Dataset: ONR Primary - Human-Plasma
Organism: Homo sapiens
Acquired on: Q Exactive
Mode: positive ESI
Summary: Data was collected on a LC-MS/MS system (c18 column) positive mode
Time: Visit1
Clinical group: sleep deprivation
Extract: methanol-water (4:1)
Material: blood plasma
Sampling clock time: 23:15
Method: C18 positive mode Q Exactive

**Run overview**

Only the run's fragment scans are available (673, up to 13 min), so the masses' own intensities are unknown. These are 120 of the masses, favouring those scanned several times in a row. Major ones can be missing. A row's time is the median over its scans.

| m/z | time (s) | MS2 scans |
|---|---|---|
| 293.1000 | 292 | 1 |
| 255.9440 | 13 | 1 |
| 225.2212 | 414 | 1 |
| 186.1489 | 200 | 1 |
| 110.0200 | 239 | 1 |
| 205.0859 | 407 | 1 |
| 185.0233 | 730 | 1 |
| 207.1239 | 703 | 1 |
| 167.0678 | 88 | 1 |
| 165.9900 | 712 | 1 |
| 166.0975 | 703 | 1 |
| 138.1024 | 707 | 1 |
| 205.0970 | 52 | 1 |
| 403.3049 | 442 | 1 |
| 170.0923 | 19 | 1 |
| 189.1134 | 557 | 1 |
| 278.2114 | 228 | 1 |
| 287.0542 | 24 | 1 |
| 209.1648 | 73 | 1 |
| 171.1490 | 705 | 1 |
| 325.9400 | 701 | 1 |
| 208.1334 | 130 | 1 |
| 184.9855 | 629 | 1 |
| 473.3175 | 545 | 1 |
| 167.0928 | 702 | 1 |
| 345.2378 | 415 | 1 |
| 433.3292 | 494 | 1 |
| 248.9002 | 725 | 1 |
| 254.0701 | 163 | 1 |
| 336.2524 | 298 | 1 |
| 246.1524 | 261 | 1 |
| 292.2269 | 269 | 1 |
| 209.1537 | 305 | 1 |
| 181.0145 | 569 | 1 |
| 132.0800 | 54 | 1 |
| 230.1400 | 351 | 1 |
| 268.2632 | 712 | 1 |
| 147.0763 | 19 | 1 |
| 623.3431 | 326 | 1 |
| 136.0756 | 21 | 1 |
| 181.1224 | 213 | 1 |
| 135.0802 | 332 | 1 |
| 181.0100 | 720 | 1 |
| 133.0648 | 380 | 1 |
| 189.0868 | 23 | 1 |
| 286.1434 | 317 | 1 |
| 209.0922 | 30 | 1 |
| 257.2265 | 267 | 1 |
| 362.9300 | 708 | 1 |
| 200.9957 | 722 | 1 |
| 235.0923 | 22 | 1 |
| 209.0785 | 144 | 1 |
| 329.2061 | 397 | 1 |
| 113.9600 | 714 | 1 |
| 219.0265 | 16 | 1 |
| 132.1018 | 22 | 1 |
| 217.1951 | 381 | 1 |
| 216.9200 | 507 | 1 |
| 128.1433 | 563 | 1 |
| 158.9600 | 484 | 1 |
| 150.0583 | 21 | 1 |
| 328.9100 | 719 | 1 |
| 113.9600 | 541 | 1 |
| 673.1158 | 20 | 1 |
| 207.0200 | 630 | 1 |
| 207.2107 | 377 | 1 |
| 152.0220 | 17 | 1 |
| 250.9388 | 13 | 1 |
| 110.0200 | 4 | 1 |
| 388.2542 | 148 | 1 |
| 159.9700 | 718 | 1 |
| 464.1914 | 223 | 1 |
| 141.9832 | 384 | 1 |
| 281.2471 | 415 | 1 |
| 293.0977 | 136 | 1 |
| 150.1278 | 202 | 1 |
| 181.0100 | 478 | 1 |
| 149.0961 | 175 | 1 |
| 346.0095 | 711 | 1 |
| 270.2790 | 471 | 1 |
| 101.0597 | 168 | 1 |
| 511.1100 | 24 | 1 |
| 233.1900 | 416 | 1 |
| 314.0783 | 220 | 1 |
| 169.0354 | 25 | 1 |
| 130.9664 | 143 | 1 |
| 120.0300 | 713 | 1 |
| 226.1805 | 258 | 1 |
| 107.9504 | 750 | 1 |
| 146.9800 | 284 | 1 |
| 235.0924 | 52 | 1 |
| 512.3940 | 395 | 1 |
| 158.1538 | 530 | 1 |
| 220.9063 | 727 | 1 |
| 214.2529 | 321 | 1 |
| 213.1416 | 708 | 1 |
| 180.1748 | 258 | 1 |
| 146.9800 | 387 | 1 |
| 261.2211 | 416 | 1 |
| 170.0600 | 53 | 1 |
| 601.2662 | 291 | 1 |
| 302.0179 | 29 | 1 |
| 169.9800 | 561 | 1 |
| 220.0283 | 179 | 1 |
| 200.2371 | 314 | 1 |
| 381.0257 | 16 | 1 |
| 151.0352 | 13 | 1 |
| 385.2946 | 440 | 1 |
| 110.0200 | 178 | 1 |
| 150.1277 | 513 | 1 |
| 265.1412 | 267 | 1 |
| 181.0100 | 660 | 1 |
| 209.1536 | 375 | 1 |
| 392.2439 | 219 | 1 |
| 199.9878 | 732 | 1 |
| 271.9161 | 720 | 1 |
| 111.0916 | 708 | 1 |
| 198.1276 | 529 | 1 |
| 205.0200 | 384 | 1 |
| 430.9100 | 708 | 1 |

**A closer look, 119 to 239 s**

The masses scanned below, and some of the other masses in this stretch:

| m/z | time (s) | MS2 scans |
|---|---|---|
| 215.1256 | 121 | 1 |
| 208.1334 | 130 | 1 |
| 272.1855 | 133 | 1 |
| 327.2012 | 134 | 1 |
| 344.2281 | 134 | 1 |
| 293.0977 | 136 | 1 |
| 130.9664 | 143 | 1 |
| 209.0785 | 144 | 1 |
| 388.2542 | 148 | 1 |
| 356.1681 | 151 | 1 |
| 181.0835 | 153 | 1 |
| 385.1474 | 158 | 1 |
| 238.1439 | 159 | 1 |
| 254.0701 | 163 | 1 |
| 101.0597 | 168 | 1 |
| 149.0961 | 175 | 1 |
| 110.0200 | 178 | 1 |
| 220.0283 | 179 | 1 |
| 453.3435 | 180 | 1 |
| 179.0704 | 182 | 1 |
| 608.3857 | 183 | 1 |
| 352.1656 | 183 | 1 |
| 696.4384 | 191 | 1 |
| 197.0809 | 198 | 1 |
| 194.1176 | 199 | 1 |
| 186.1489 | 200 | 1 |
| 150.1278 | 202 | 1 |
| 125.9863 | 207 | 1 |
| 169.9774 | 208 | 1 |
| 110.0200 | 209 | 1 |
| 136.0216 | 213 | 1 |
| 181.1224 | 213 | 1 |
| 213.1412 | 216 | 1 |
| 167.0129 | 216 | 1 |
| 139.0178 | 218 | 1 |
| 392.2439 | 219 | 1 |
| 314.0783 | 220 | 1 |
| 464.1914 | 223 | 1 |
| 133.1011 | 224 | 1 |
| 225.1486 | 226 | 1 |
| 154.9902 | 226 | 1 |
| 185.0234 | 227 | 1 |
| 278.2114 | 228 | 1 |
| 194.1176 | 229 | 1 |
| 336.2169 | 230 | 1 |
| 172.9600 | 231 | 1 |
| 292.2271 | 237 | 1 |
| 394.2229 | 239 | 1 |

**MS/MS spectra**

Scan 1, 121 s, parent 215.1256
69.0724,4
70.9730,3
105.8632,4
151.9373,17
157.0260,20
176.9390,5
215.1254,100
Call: Reads as inorganic or metal-containing ion. This scan alone may not settle the call.

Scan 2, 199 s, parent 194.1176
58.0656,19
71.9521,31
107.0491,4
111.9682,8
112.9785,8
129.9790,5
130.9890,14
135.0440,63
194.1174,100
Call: Likely formula C11H16NO2 ([M]+, ion C11H16NO2+).
Candidates for C11H16NO2 [M]+, with the chance of each:
- (4-carboxyphenyl)methyl-trimethylazanium, C[N+](C)(C)Cc1ccc(C(=O)O)cc1 (0.48)
- (3-carboxyphenyl)methyl-trimethylazanium, C[N+](C)(C)Cc1cccc(C(=O)O)c1 (0.03)
- something else (0.49)
Peak formulas, by exact mass:
- 58.0656 C3H8N+
- 107.0491 C7H7O+ loss of C4H9NO
- 135.0440 C8H7O2+ loss of C3H9N
- 194.1174 C11H16NO2+ precursor

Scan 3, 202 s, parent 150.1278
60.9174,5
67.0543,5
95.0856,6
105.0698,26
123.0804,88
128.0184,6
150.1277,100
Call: The ion is C10H16N+.

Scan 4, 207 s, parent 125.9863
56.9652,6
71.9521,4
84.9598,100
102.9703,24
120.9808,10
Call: Reads as calcium adduct ion (CaC3H4NO2+).

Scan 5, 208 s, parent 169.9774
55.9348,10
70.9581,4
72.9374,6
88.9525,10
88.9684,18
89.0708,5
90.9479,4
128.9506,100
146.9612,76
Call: Reads as inorganic or metal-containing ion.

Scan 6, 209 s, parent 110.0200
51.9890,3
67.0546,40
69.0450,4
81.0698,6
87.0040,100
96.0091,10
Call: Reads as inorganic or metal-containing ion. This scan alone may not settle the call.

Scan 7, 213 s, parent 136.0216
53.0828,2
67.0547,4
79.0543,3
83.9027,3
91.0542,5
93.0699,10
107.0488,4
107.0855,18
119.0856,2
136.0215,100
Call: No confident match or formula.

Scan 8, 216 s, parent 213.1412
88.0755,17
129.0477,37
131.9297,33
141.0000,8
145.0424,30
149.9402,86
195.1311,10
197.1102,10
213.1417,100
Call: Losses from the precursor: H2O to 195.1311.

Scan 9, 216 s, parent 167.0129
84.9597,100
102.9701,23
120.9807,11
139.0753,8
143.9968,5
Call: Reads as inorganic or metal-containing ion.

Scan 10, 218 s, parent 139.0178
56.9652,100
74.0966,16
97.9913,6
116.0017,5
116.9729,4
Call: Reads as inorganic or metal-containing ion.

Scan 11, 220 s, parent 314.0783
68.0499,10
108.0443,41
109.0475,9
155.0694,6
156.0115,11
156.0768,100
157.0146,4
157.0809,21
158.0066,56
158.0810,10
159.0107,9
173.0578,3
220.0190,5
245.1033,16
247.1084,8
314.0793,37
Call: By mass alone: 158.0810 C7H12NO3+, 156.0768 C6H10N3O2+, 108.0443 C6H6NO+, 68.0499 C4H6N+.

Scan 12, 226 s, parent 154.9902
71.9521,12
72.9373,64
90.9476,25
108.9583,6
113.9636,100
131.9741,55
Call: Reads as inorganic or metal-containing ion.

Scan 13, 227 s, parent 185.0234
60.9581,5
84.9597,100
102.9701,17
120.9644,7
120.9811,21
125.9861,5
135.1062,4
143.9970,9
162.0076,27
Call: Reads as calcium adduct ion (CaC5H9N2O3+).

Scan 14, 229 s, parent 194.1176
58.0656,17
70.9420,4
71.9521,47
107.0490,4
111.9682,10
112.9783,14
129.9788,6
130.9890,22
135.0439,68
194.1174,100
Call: Likely formula C11H16NO2 ([M]+, ion C11H16NO2+).

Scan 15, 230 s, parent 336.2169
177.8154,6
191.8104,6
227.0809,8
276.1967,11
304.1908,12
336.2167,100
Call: Likely formula C19H29NO4 ([M+H]+, ion C19H30NO4+).
Candidates for C19H29NO4 [M+H]+, with the chance of each:
- methyl 12-(4-hydroxyanilino)-12-oxododecanoate, COC(=O)CCCCCCCCCCC(=O)Nc1ccc(O)cc1 (0.12)
- C=C(CCOC(C)=O)C(=O)NCC1(OC)C2CC3CC(C2)CC1C3 (0.03)
- something else (0.85)
Peak formulas, by exact mass:
- 276.1967 C17H26NO2+ loss of C2H4O2
- 304.1908 C18H26NO3+ loss of CH4O
- 336.2167 C19H30NO4+ precursor

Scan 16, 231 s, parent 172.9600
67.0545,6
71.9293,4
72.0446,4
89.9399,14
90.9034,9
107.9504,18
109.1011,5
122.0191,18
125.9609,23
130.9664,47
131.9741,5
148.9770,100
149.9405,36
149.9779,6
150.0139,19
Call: Reads as inorganic or metal-containing ion.

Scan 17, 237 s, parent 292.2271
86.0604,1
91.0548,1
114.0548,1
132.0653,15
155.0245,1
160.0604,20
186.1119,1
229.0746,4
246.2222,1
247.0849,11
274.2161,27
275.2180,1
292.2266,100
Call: Ion formula probably C18H30NO2+.

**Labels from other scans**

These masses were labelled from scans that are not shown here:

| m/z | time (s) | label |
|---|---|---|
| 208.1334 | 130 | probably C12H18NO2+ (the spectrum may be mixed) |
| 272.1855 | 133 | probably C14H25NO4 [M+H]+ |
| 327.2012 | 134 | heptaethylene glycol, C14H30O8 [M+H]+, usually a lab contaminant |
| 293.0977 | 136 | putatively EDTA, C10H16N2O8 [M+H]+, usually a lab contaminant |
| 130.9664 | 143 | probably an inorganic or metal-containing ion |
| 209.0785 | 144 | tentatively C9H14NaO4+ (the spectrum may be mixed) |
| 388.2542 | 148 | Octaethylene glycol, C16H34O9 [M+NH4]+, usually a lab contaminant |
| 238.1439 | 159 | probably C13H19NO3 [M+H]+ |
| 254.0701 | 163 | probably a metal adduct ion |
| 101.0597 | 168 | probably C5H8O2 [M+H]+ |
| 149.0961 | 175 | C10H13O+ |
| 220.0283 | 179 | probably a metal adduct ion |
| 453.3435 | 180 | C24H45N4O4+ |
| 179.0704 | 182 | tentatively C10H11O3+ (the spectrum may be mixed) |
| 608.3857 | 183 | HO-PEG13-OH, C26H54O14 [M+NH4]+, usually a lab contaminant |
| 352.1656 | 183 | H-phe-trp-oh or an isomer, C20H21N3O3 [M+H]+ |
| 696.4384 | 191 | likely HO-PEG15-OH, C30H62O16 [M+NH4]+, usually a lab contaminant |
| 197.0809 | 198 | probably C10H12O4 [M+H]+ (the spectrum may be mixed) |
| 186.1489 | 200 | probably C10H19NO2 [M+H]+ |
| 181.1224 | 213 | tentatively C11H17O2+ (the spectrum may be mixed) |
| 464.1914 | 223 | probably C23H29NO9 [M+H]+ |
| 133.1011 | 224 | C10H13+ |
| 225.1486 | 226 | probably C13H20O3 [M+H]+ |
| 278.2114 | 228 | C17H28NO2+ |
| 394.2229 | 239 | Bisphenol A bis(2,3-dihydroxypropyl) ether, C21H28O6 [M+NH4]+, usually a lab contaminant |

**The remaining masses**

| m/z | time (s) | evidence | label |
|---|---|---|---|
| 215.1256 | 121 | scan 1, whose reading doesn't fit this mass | unlabelled |
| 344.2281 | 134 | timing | probably [M+NH4]+ of the molecule that gives 327.2012 (heptaethylene glycol), usually a lab contaminant |
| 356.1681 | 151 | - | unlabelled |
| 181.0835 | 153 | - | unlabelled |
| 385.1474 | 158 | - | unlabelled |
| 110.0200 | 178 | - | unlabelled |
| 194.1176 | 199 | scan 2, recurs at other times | probably C11H16NO2 [M]+ (perhaps background, or a peak's tail) |
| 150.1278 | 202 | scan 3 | probably C10H16N+ |
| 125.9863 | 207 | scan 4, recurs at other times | probably a calcium adduct ion (perhaps background, or a peak's tail) |
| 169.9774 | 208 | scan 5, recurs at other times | probably an inorganic or metal-containing ion (perhaps background, or a peak's tail) |
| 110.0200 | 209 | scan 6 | probably an inorganic or metal-containing ion |
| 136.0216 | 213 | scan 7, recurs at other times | unlabelled (perhaps background, or a peak's tail) |
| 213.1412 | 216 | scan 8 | unlabelled |
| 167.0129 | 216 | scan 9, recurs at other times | probably an inorganic or metal-containing ion (perhaps background, or a peak's tail) |
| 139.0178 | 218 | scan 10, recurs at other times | probably an inorganic or metal-containing ion (perhaps background, or a peak's tail) |
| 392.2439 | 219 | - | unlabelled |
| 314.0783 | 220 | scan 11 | unlabelled |
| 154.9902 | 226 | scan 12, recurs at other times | probably an inorganic or metal-containing ion (perhaps background, or a peak's tail) |
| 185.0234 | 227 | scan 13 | probably a calcium adduct ion |
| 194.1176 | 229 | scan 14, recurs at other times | probably C11H16NO2 [M]+ (perhaps background, or a peak's tail) |
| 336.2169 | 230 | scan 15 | probably C19H29NO4 [M+H]+ |
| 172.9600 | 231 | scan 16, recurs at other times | probably an inorganic or metal-containing ion (perhaps background, or a peak's tail) |
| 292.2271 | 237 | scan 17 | tentatively C18H30NO2+ |

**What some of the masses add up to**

- At 134 s, 2 masses probably come from one molecule, heptaethylene glycol (C14H30O8), usually a lab contaminant: 327.2012 [M+H]+ and 344.2281 [M+NH4]+.